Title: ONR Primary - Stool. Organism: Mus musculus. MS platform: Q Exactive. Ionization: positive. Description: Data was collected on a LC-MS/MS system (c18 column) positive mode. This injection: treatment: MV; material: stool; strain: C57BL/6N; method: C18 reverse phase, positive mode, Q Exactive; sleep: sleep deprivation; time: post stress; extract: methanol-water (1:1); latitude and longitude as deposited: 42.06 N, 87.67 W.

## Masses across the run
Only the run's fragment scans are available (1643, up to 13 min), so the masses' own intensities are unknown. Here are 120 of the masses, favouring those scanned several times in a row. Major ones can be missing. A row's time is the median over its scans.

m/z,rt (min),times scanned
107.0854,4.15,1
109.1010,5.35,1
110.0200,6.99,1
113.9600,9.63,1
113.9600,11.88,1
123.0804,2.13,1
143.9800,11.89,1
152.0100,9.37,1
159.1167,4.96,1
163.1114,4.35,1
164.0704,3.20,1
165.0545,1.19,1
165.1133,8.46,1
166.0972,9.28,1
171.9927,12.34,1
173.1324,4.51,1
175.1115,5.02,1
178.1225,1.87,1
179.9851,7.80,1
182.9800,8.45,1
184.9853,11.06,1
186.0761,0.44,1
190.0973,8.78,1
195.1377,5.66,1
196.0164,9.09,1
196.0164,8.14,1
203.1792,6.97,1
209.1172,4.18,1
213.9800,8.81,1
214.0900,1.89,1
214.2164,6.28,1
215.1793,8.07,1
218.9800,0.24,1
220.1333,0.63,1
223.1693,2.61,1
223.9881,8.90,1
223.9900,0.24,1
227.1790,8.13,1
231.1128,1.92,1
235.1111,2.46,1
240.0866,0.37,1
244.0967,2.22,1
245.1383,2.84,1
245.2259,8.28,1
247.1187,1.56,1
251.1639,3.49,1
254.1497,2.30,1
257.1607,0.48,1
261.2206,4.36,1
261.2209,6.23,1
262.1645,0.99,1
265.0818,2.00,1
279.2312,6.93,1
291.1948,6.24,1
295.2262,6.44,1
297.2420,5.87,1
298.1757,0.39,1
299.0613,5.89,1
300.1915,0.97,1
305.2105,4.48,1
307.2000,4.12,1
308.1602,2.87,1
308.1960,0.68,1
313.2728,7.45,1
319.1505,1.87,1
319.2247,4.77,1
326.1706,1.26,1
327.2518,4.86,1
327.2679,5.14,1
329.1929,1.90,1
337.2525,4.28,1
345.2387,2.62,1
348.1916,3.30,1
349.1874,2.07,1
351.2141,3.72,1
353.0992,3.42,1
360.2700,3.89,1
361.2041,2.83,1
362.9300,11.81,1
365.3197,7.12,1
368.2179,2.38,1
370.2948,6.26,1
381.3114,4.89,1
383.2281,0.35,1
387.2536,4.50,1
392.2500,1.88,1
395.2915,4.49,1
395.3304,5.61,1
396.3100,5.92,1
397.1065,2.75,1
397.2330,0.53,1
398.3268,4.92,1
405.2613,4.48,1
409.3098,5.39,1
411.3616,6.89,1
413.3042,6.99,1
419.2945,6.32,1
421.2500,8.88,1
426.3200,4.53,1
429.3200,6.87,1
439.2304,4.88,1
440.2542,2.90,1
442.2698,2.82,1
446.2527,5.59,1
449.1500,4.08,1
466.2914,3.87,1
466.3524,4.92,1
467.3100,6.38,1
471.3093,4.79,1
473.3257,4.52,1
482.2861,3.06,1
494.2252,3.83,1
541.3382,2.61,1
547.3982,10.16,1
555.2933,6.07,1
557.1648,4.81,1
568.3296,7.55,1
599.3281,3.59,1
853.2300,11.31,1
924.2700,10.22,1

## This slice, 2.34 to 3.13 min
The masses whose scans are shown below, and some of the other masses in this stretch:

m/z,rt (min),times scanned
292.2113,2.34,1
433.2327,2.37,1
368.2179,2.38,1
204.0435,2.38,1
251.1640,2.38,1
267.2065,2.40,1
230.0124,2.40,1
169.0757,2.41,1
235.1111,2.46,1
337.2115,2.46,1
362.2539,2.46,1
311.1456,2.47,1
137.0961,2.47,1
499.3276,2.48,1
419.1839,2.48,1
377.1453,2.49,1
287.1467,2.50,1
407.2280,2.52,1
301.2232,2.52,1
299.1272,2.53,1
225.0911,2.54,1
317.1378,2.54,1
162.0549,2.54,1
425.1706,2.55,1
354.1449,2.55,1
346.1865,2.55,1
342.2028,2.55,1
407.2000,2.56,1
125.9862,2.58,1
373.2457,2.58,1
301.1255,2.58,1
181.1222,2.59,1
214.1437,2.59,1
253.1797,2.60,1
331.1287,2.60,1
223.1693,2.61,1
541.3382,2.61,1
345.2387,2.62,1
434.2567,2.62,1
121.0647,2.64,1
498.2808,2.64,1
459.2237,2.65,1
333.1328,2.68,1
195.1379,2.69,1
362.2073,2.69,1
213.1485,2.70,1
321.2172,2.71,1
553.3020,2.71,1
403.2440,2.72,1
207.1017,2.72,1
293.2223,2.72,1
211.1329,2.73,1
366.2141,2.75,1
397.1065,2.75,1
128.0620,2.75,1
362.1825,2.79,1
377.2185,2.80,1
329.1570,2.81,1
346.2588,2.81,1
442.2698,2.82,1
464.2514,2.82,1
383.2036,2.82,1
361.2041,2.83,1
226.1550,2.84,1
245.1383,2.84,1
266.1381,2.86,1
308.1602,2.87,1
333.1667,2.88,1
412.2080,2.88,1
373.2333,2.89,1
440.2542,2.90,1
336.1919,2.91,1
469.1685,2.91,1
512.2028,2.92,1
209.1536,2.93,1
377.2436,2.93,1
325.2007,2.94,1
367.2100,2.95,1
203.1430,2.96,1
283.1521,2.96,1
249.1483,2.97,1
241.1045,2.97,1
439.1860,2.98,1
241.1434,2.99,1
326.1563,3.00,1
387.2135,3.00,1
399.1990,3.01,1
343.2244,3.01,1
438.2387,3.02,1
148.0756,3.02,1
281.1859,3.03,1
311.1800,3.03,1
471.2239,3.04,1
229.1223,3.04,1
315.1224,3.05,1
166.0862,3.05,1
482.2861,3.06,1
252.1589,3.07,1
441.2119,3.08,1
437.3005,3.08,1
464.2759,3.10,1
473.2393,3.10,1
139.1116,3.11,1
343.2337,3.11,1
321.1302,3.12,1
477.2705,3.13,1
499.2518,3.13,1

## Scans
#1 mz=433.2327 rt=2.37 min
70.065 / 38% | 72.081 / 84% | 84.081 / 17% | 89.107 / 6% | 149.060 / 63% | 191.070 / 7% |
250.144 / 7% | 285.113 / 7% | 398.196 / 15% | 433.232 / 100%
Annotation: Ion formula C23H33N2O6+; adduct and structure open. Confidence 0.99.
Fragment ions:
  70.065 C4H8N+
  72.081 C4H10N+
  84.081 C5H10N+
  89.107 C4H13N2+
  149.060 C9H9O2+
  191.070 C11H11O3+
  250.144 C14H20NO3+
  285.113 C17H17O4+
  398.196 C23H28NO5+ (loss of H2O + NH3)
  433.232 precursor

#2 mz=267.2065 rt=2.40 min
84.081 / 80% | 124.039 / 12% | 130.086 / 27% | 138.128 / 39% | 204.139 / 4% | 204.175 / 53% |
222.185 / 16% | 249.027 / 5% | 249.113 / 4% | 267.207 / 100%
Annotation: Likely formula C15H26N2O2 ([M+H]+, ion C15H27N2O2+). Confidence 0.94.
Fragment ions:
  84.081 C5H10N+
  124.039 C6H6NO2+
  130.086 C6H12NO2+
  138.128 C9H16N+
  204.139 C13H18NO+
  204.175 C14H22N+ (loss of CH5NO2)
  222.185 C14H24NO+ (loss of CH3NO)
  267.207 precursor
Ranked candidates for C15H26N2O2 [M+H]+:
  2-amino-6-(2-pentylpyrrol-1-yl)hexanoic acid, CCCCCc1cccn1CCCCC(N)C(=O)O, p=0.51
  CCCC=CCC=CC=NCCCCC(N)C(=O)O (in silico), p=0.03
  something else, p=0.46

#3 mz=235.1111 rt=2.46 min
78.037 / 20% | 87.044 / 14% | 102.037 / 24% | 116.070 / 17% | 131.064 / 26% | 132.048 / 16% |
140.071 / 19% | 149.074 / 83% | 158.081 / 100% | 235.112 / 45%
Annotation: Likely formula C9H18N2O3S ([M+H]+, ion C9H19N2O3S+). Confidence 0.93.
Fragment ions:
  78.037 C2H8NS+
  87.044 C4H7O2+
  102.037 C4H8NS+
  116.070 C5H10NO2+
  131.064 C5H11N2S+
  132.048 C5H10NOS+
  140.071 C7H10NO2+
  149.074 C5H13N2OS+ (loss of C4H6O2)
  158.081 C7H12NO3+ (loss of C2H7NS)
  235.112 precursor
Ranked candidates for C9H18N2O3S [M+H]+:
  CC(O)CC(=O)NCCC(=O)NCCS (in silico), p=0.13
  something else, p=0.87

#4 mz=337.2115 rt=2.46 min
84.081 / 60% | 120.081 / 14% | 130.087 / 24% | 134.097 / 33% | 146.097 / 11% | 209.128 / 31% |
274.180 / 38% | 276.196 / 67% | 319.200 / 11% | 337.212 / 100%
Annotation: Ion formula C18H29N2O4+; adduct and structure open. Confidence 0.99.
Fragment ions:
  84.081 C5H10N+
  120.081 C8H10N+
  130.087 C6H12NO2+
  134.097 C9H12N+
  146.097 C10H12N+
  209.128 C11H17N2O2+
  274.180 C17H24NO2+ (loss of CH5NO2)
  276.196 C17H26NO2+ (loss of CH3NO2)
  319.200 C18H27N2O3+ (loss of H2O)
  337.212 precursor

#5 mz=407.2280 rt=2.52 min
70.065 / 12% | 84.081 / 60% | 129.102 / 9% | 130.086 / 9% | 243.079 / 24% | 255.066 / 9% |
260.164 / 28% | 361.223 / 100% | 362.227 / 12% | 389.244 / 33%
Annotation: Precursor loses CH2O2 to 361.223. Small ions: 130.086 C6H12NO2+, 129.102 C6H13N2O+, 84.081 C5H10N+, 70.065 C4H8N+.

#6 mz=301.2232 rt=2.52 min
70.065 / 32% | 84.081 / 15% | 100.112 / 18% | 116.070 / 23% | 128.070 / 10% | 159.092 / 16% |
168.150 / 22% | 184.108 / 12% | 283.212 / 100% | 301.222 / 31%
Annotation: Level 4: C14H28N4O3 | [M+H]+.
Fragment ions:
  70.065 C4H8N+
  84.081 C5H10N+
  100.112 C6H14N+
  116.070 C5H10NO2+
  128.070 C6H10NO2+
  159.092 C10H11N2+
  168.150 C9H18N3+
  184.108 C8H14N3O2+
  283.212 C14H27N4O2+ (loss of H2O)
  301.222 precursor

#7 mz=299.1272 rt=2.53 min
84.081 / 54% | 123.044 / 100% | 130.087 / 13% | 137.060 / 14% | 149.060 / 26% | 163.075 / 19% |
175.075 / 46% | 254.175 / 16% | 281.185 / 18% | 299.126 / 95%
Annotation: Small ions: 130.087 C6H12NO2+, 123.044 C7H7O2+, 84.081 C5H10N+.

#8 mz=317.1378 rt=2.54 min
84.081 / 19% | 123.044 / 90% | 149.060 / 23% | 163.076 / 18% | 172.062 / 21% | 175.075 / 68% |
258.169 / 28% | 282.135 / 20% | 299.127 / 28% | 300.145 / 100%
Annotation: Precursor loses H2O to 299.127. Small ions: 123.044 C7H7O2+, 84.081 C5H10N+.

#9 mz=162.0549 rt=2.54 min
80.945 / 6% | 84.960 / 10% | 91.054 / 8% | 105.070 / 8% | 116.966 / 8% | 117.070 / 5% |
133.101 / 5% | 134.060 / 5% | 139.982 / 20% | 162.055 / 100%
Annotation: Best ion formula, uncertain: C9H8NO2+.

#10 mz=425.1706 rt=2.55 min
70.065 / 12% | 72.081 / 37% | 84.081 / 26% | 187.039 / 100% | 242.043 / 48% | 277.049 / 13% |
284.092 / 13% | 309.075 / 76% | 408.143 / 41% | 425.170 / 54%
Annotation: Likely formula C23H24N2O6 ([M+H]+, ion C23H25N2O6+). Confidence 0.85.
Fragment ions:
  70.065 C4H8N+
  72.081 C4H10N+
  84.081 C5H10N+
  187.039 C11H7O3+
  277.049 C17H9O4+
  284.092 C16H14NO4+
  309.075 C18H13O5+
  408.143 C23H22NO6+ (loss of NH3)
  425.170 precursor

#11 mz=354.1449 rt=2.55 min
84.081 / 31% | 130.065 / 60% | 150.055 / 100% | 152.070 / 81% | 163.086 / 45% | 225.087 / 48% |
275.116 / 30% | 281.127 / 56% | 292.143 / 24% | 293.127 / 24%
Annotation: Likely formula C19H19N3O4 ([M+H]+, ion C19H20N3O4+). Confidence 0.86.
Fragment ions:
  84.081 C5H10N+
  130.065 C9H8N+
  150.055 C8H8NO2+
  152.070 C8H10NO2+
  163.086 C9H11N2O+
  225.087 C10H13N2O4+
  275.116 C15H17NO4+•
  281.127 C17H17N2O2+ (loss of C2H3NO2)
  292.143 C18H18N3O+ (loss of CH2O3)
  293.127 C18H17N2O2+ (loss of CH3NO2)
Ranked candidates for C19H19N3O4 [M+H]+:
  Cc1ncc(CO)c(C2NC(C(=O)O)Cc3c2[nH]c2ccccc32)c1O, p=0.46
  Cc1ncc(CO)c(C=NC(Cc2c[nH]c3ccccc23)C(=O)O)c1O, p=0.09
  O=C(O)C1=CC(=CC=NC(Cc2c[nH]c3ccccc23)C(=O)O)CCN1, p=0.03
  something else, p=0.42

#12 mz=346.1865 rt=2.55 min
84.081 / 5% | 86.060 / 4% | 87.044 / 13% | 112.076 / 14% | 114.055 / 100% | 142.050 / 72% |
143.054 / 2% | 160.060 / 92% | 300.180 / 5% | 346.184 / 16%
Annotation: Small ions: 160.060 C6H10NO4+, 142.050 C6H8NO3+, 114.055 C5H8NO2+, 112.076 C6H10NO+, 87.044 C4H7O2+, 84.081 C5H10N+.

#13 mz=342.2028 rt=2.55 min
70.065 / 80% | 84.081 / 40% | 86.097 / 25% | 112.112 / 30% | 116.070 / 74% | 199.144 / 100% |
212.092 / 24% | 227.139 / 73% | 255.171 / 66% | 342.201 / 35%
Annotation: Likely formula C16H27N3O5 ([M+H]+, ion C16H28N3O5+). A better scan would help confirm this. Confidence 0.89.
Fragment ions:
  70.065 C4H8N+
  84.081 C5H10N+
  86.097 C5H12N+
  112.112 C7H14N+
  116.070 C5H10NO2+
  199.144 C10H19N2O2+
  212.092 C10H14NO4+
  227.139 C11H19N2O3+
  255.171 C13H23N2O3+ (loss of C3H5NO2)
  342.201 precursor

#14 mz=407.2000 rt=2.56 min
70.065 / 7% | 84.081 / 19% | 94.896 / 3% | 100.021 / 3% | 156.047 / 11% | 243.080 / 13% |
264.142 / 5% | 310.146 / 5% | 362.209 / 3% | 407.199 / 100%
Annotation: Tentative formulas, best first: C21H31N2O4S+, score 0.10. Small ions: 84.081 C5H10N+, 70.065 C4H8N+.

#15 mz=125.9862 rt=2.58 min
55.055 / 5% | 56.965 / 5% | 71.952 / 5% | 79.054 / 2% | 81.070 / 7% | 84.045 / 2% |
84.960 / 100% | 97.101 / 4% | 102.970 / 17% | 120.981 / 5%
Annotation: Probably not a sample metabolite as such: calcium adduct ion, CaC3H4NO2+. Confidence 0.65.

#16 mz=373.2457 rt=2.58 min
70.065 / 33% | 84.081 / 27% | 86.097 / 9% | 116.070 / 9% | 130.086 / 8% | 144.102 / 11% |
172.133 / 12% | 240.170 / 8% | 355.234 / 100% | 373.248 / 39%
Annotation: Best ion formula, uncertain: C22H33N2O3+.

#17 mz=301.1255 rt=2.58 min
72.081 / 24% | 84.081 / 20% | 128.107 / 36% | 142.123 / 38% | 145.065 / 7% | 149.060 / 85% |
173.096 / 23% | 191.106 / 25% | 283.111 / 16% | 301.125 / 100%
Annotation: Small ions: 142.123 C8H16NO+, 128.107 C7H14NO+, 84.081 C5H10N+, 72.081 C4H10N+.

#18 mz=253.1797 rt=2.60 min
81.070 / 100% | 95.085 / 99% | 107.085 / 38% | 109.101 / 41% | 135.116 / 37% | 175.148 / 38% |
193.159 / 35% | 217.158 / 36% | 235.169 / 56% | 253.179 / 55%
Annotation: Precursor loses H2O to 235.169, 2 H2O to 217.158, C2H4O2 to 193.159. Small ions: 135.116 C10H15+, 109.101 C8H13+, 107.085 C8H11+, 95.085 C7H11+, 81.070 C6H9+.

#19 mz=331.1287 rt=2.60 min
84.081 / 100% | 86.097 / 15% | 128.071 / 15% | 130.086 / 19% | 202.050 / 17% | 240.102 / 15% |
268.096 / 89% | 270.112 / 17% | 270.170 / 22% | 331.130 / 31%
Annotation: Best ion formula, uncertain: C17H19N2O5+. Another ion of the same compound would help confirm this. Confidence 0.69.
Fragment ions:
  84.081 C5H10N+
  86.097 C5H12N+
  128.071 C6H10NO2+
  130.086 C6H12NO2+
  202.050 C11H8NO3+
  240.102 C15H14NO2+ (loss of C2H5NO3)
  268.096 C16H14NO3+ (loss of CH5NO2)
  270.112 C16H16NO3+ (loss of CH3NO2)
  331.130 precursor

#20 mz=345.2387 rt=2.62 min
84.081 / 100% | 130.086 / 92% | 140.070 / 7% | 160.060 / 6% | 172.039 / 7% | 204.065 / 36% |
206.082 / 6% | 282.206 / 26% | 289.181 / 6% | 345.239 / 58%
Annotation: Likely formula C17H32N2O5 ([M+H]+, ion C17H33N2O5+). Confidence 0.83.
Fragment ions:
  84.081 C5H10N+
  130.086 C6H12NO2+
  140.070 C7H10NO2+
  160.060 C6H10NO4+
  282.206 C16H28NO3+ (loss of CH5NO2)
  345.239 precursor
Ranked candidates for C17H32N2O5 [M+H]+:
  NCCCCC(NC(=O)CCCCCCCCCC(=O)O)C(=O)O (in silico), p=0.14
  NC(CCCCNC(=O)CCCCCCCCCC(=O)O)C(=O)O (in silico), p=0.03
  COC(=O)CCCCCCCCC(=O)NC(CCCCN)C(=O)O (in silico), p=0.03
  something else, p=0.80

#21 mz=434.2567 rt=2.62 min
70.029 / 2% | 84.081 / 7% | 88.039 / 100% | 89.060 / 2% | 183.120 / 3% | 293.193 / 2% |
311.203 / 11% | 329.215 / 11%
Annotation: Best ion formula, uncertain: C21H40NO6S+. The call may need more than this one scan. Confidence 0.52.
Fragment ions:
  84.081 C5H10N+
  88.039 C3H6NO2+
  311.203 C18H31O2S+
  329.215 C18H33O3S+

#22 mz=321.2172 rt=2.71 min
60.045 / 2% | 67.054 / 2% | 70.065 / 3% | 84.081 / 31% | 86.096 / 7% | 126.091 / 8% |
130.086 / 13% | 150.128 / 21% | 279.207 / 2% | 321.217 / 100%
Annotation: Best ion formula, uncertain: C18H29N2O3+. Another ion of the same compound would help confirm this. Confidence 0.73.
Fragment ions:
  60.045 C2H6NO+
  67.054 C5H7+
  70.065 C4H8N+
  84.081 C5H10N+
  86.096 C5H12N+
  126.091 C7H12NO+
  130.086 C6H12NO2+
  150.128 C10H16N+
  279.207 C16H27N2O2+ (loss of C2H2O)
  321.217 precursor

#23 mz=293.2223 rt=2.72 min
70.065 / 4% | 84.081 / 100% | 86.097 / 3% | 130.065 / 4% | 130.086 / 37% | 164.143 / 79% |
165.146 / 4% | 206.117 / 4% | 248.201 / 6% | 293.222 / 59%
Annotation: Ion formula C17H29N2O2+; adduct and structure open. Confidence 0.95. Class: Carboxylic acids and derivatives.
Fragment ions:
  84.081 C5H10N+
  130.086 C6H12NO2+
  164.143 C11H18N+
  248.201 C16H26NO+ (loss of CH3NO)
  293.222 precursor

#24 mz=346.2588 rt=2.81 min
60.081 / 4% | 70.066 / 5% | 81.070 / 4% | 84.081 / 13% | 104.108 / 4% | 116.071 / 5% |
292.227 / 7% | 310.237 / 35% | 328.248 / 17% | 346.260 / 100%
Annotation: Likely formula C18H35NO5 ([M+H]+, ion C18H36NO5+). Confidence 0.78.
Fragment ions:
  60.081 C3H10N+
  70.066 C4H8N+
  81.070 C6H9+
  84.081 C5H10N+
  104.108 C5H14NO+
  116.071 C5H10NO2+
  292.227 C18H30NO2+ (loss of 3 H2O)
  310.237 C18H32NO3+ (loss of 2 H2O)
  328.248 C18H34NO4+ (loss of H2O)
  346.260 precursor
Ranked candidates for C18H35NO5 [M+H]+:
  CC1NC(CCC(O)CCCCCCC(O)CC(=O)O)CCC1O, p=0.26
  OCCCC(O)CCCCCC=CCCC1NC(CO)C(O)C1O (in silico), p=0.03
  something else, p=0.71

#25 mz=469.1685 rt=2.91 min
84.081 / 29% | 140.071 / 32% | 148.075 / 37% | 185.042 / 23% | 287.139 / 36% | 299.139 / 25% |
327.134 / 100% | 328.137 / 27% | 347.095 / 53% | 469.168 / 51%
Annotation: Small ions: 140.071 C7H10NO2+, 84.081 C5H10N+.

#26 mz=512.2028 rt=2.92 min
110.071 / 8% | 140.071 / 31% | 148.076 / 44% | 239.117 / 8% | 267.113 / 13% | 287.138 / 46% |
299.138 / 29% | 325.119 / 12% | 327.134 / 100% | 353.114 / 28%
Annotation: Best ion formula, uncertain: C26H30N3O8+. Confidence 0.75.
Fragment ions:
  110.071 C5H8N3+
  140.071 C7H10NO2+
  148.076 C9H10NO+
  239.117 C15H15N2O+
  267.113 C16H15N2O2+
  287.138 C16H19N2O3+
  299.138 C17H19N2O3+
  325.119 C18H17N2O4+
  327.134 C18H19N2O4+
  353.114 C19H17N2O5+

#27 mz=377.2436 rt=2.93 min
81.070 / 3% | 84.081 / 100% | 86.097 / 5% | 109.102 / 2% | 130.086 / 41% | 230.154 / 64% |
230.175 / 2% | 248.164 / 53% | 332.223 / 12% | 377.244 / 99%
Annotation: Best ion formula, uncertain: C21H33N2O4+. Another ion of the same compound would help confirm this. Confidence 0.61.
Fragment ions:
  84.081 C5H10N+
  86.097 C5H12N+
  130.086 C6H12NO2+
  230.154 C15H20NO+
  248.164 C15H22NO2+
  332.223 C20H30NO3+ (loss of CH3NO)
  377.244 precursor

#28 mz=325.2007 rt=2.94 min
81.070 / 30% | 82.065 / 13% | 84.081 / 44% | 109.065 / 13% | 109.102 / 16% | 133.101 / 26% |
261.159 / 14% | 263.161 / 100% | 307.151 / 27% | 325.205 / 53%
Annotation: Small ions: 133.101 C10H13+, 109.102 C8H13+, 109.065 C7H9O+, 84.081 C5H10N+, 82.065 C5H8N+, 81.070 C6H9+.

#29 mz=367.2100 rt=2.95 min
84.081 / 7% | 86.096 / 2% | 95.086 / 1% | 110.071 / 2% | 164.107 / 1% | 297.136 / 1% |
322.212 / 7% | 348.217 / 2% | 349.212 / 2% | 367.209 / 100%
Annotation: Small ions: 164.107 C10H14NO+, 110.071 C5H8N3+, 95.086 C7H11+, 86.096 C5H12N+, 84.081 C5H10N+.

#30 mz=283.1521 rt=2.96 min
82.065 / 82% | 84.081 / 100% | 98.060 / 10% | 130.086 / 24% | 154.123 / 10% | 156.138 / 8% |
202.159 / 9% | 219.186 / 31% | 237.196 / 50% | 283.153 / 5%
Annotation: Small ions: 154.123 C9H16NO+, 130.086 C6H12NO2+, 98.060 C5H8NO+, 84.081 C5H10N+, 82.065 C5H8N+.

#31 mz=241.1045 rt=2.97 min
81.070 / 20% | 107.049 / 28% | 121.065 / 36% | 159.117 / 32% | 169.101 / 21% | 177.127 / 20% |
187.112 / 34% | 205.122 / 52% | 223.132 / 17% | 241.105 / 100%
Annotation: Best ion formula, uncertain: C10H18NaO5+. Another ion of the same compound would help confirm this.

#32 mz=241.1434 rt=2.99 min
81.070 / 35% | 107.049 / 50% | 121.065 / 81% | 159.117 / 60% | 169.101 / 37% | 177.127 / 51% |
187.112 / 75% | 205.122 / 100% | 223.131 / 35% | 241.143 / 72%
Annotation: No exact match. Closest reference: Isolactarorufin, CC1(C)CC2C(C1)C(C)(O)C13CC1(COC3=O)C2O ([M+H]+ 267.1591), shifted by -26.0157 (-C2H2). Likely C13H20O4, observed as [M+H]+. The scaffold is a hypothesis.
Fragment ions:
  81.070 C6H9+
  107.049 C7H7O+
  121.065 C8H9O+
  159.117 C12H15+
  169.101 C13H13+
  177.127 C12H17O+ (loss of CH2O2 + H2O)
  187.112 C13H15O+ (loss of 3 H2O)
  205.122 C13H17O2+ (loss of 2 H2O)
  241.143 precursor

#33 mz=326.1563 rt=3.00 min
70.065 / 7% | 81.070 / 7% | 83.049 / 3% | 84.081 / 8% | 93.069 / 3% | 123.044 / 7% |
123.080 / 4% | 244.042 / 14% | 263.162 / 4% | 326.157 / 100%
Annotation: Small ions: 123.080 C8H11O+, 123.044 C7H7O2+, 93.069 C7H9+, 84.081 C5H10N+, 83.049 C5H7O+, 81.070 C6H9+, 70.065 C4H8N+.

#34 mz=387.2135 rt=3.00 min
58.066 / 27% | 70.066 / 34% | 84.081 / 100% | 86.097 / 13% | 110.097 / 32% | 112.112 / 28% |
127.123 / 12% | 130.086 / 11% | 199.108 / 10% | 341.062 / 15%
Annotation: Small ions: 130.086 C6H12NO2+, 127.123 C7H15N2+, 112.112 C7H14N+, 110.097 C7H12N+, 86.097 C5H12N+, 84.081 C5H10N+, 70.066 C4H8N+, 58.066 C3H8N+.

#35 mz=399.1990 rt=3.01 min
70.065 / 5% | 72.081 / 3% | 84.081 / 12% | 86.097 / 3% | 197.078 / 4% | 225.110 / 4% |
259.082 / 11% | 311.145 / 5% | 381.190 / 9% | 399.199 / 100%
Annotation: Small ions: 86.097 C5H12N+, 84.081 C5H10N+, 72.081 C4H10N+, 70.065 C4H8N+.

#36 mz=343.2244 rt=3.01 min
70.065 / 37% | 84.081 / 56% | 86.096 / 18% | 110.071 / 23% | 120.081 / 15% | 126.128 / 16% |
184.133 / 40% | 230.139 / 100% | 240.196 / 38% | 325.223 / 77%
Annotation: Small ions: 126.128 C8H16N+, 120.081 C8H10N+, 110.071 C5H8N3+, 86.096 C5H12N+, 84.081 C5H10N+, 70.065 C4H8N+.

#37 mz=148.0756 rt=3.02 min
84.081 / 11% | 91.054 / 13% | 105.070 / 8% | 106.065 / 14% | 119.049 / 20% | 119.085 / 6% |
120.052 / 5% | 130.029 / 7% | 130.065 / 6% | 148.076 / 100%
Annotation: Ion formula C9H10NO+; adduct and structure open. Confidence 1.00.
Fragment ions:
  91.054 C7H7+ (loss of C2H3NO)
  105.070 C8H9+ (loss of HNCO)
  106.065 C7H8N+ (loss of C2H2O)
  119.049 C8H7O+ (loss of CH3N)
  130.065 C9H8N+ (loss of H2O)
  148.076 precursor

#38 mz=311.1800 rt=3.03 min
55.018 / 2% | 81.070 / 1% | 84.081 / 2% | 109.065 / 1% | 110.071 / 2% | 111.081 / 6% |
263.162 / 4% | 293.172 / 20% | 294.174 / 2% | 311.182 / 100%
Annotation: Tentative formulas, best first: C12H27N2O7+, score 0.82. The first would be C12H26N2O7 as [M+H]+. Assuming C12H27N2O7+: fragments: 293.172 C12H25N2O6+, 111.081 C7H11O+, 109.065 C7H9O+, 84.081 C5H10N+, 81.070 C6H9+, 55.018 C3H3O+.

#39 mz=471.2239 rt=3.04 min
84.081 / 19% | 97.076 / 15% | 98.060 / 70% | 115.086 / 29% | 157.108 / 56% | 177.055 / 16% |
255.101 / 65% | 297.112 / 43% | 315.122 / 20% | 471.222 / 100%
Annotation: Small ions: 157.108 C6H13N4O+, 115.086 C5H11N2O+, 98.060 C5H8NO+, 97.076 C5H9N2+, 84.081 C5H10N+.

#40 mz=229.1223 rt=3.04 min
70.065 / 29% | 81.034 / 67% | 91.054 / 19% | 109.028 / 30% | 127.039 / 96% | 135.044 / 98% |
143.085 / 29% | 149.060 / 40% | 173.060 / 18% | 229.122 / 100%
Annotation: Precursor loses C4H8 to 173.060. Small ions: 143.085 C11H11+, 109.028 C6H5O2+, 91.054 C7H7+, 81.034 C5H5O+, 70.065 C4H8N+.

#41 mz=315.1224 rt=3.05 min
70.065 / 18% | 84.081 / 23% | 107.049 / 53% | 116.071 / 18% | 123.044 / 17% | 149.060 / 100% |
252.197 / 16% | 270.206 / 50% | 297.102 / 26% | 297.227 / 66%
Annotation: Small ions: 123.044 C7H7O2+, 116.071 C5H10NO2+, 107.049 C7H7O+, 84.081 C5H10N+, 70.065 C4H8N+.

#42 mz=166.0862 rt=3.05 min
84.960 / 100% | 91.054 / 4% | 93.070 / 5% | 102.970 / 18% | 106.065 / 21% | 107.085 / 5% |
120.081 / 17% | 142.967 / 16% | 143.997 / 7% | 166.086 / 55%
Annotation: Ion formula C9H12NO2+; adduct and structure open. Some main peaks are unassigned, so the spectrum may be mixed.

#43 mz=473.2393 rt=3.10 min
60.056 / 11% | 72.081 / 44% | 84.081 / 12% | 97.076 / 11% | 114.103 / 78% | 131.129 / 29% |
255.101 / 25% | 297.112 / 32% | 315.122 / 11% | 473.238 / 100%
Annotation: Likely formula C24H32N4O6 ([M+H]+, ion C24H33N4O6+). Confidence 0.93.
Fragment ions:
  72.081 C4H10N+
  84.081 C5H10N+
  97.076 C5H9N2+
  114.103 C5H12N3+
  131.129 C5H15N4+
  255.101 C16H15O3+
  297.112 C18H17O4+
  315.122 C18H19O5+
  473.238 precursor

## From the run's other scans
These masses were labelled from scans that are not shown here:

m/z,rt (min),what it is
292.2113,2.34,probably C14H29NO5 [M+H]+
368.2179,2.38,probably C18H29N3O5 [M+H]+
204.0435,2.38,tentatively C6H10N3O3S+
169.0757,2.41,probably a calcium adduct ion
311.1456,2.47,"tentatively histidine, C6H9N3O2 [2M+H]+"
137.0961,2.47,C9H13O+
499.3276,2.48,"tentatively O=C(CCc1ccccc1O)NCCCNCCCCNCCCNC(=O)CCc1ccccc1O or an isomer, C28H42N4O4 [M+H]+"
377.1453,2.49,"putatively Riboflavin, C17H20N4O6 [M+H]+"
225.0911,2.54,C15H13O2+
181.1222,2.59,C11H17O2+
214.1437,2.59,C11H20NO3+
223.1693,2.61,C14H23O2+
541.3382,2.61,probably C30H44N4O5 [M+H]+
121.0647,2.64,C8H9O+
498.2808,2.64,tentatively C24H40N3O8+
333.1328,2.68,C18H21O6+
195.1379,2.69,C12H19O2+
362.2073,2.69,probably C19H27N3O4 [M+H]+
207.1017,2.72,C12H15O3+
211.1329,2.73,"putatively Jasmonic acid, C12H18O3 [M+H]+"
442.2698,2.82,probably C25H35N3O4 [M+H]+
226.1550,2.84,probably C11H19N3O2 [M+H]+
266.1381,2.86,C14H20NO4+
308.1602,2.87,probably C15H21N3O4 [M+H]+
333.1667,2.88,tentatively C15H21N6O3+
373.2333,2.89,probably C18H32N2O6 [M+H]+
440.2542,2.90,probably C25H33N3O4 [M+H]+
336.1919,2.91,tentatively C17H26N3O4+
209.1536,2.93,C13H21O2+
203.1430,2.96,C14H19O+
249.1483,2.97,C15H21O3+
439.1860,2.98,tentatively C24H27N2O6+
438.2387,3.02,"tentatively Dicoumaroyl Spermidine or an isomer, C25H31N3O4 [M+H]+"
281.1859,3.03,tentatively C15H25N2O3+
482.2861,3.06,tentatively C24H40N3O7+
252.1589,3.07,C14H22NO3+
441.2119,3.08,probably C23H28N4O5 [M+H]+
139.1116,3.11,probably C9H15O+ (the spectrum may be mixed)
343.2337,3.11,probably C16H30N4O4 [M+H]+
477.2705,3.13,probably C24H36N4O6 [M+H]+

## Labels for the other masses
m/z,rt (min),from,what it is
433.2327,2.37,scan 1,C23H33N2O6+
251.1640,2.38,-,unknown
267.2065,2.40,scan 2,probably C15H26N2O2 [M+H]+
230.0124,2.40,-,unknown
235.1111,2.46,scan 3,probably C9H18N2O3S [M+H]+
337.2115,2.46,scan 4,C18H29N2O4+
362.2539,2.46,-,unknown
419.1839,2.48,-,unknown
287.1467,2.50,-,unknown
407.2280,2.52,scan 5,unknown
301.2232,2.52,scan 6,probably C14H28N4O3 [M+H]+
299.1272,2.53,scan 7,unknown
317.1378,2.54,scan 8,unknown
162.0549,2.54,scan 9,tentatively C9H8NO2+
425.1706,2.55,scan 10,probably C23H24N2O6 [M+H]+
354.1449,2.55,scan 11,probably C19H19N3O4 [M+H]+
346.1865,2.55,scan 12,unknown
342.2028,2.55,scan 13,probably C16H27N3O5 [M+H]+
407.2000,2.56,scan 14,unknown
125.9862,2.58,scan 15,probably a calcium adduct ion
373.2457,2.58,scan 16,tentatively C22H33N2O3+
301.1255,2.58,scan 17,unknown
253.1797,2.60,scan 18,unknown
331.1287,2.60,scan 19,tentatively C17H19N2O5+
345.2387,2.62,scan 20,probably C17H32N2O5 [M+H]+
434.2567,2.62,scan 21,tentatively C21H40NO6S+
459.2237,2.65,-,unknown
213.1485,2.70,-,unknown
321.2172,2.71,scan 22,tentatively C18H29N2O3+
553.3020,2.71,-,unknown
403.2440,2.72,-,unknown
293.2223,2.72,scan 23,C17H29N2O2+
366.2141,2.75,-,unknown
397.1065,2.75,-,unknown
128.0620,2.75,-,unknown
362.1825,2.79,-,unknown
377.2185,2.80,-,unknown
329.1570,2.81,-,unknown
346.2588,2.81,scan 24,probably C18H35NO5 [M+H]+
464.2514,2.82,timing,probably [M+Na]+ of the molecule that gives 442.2698 (C25H35N3O4)
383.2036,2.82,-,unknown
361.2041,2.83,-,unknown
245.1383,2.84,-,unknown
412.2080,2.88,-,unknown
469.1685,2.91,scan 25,unknown
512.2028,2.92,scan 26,tentatively C26H30N3O8+
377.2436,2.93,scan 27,tentatively C21H33N2O4+
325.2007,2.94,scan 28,unknown
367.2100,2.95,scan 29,unknown
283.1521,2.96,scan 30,unknown
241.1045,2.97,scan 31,tentatively C10H18NaO5+
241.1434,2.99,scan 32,probably C13H20O4 [M+H]+
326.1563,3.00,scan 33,unknown
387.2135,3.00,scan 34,unknown
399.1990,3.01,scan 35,unknown
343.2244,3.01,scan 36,unknown
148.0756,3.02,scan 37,C9H10NO+
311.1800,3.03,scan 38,unknown
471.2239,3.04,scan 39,unknown
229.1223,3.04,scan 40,unknown
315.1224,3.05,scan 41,unknown
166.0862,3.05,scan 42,probably C9H12NO2+ (the spectrum may be mixed)
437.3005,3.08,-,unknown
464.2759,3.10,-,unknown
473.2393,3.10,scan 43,probably C24H32N4O6 [M+H]+
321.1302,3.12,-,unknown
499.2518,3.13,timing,probably [M+Na]+ of the molecule that gives 477.2705 (C24H36N4O6)

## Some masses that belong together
- At 2.82 min, 2 masses probably come from one molecule, C25H35N3O4: 442.2698 [M+H]+ and 464.2514 [M+Na]+.
- At 3.13 min, 2 masses probably come from one molecule, C24H36N4O6: 477.2705 [M+H]+ and 499.2518 [M+Na]+.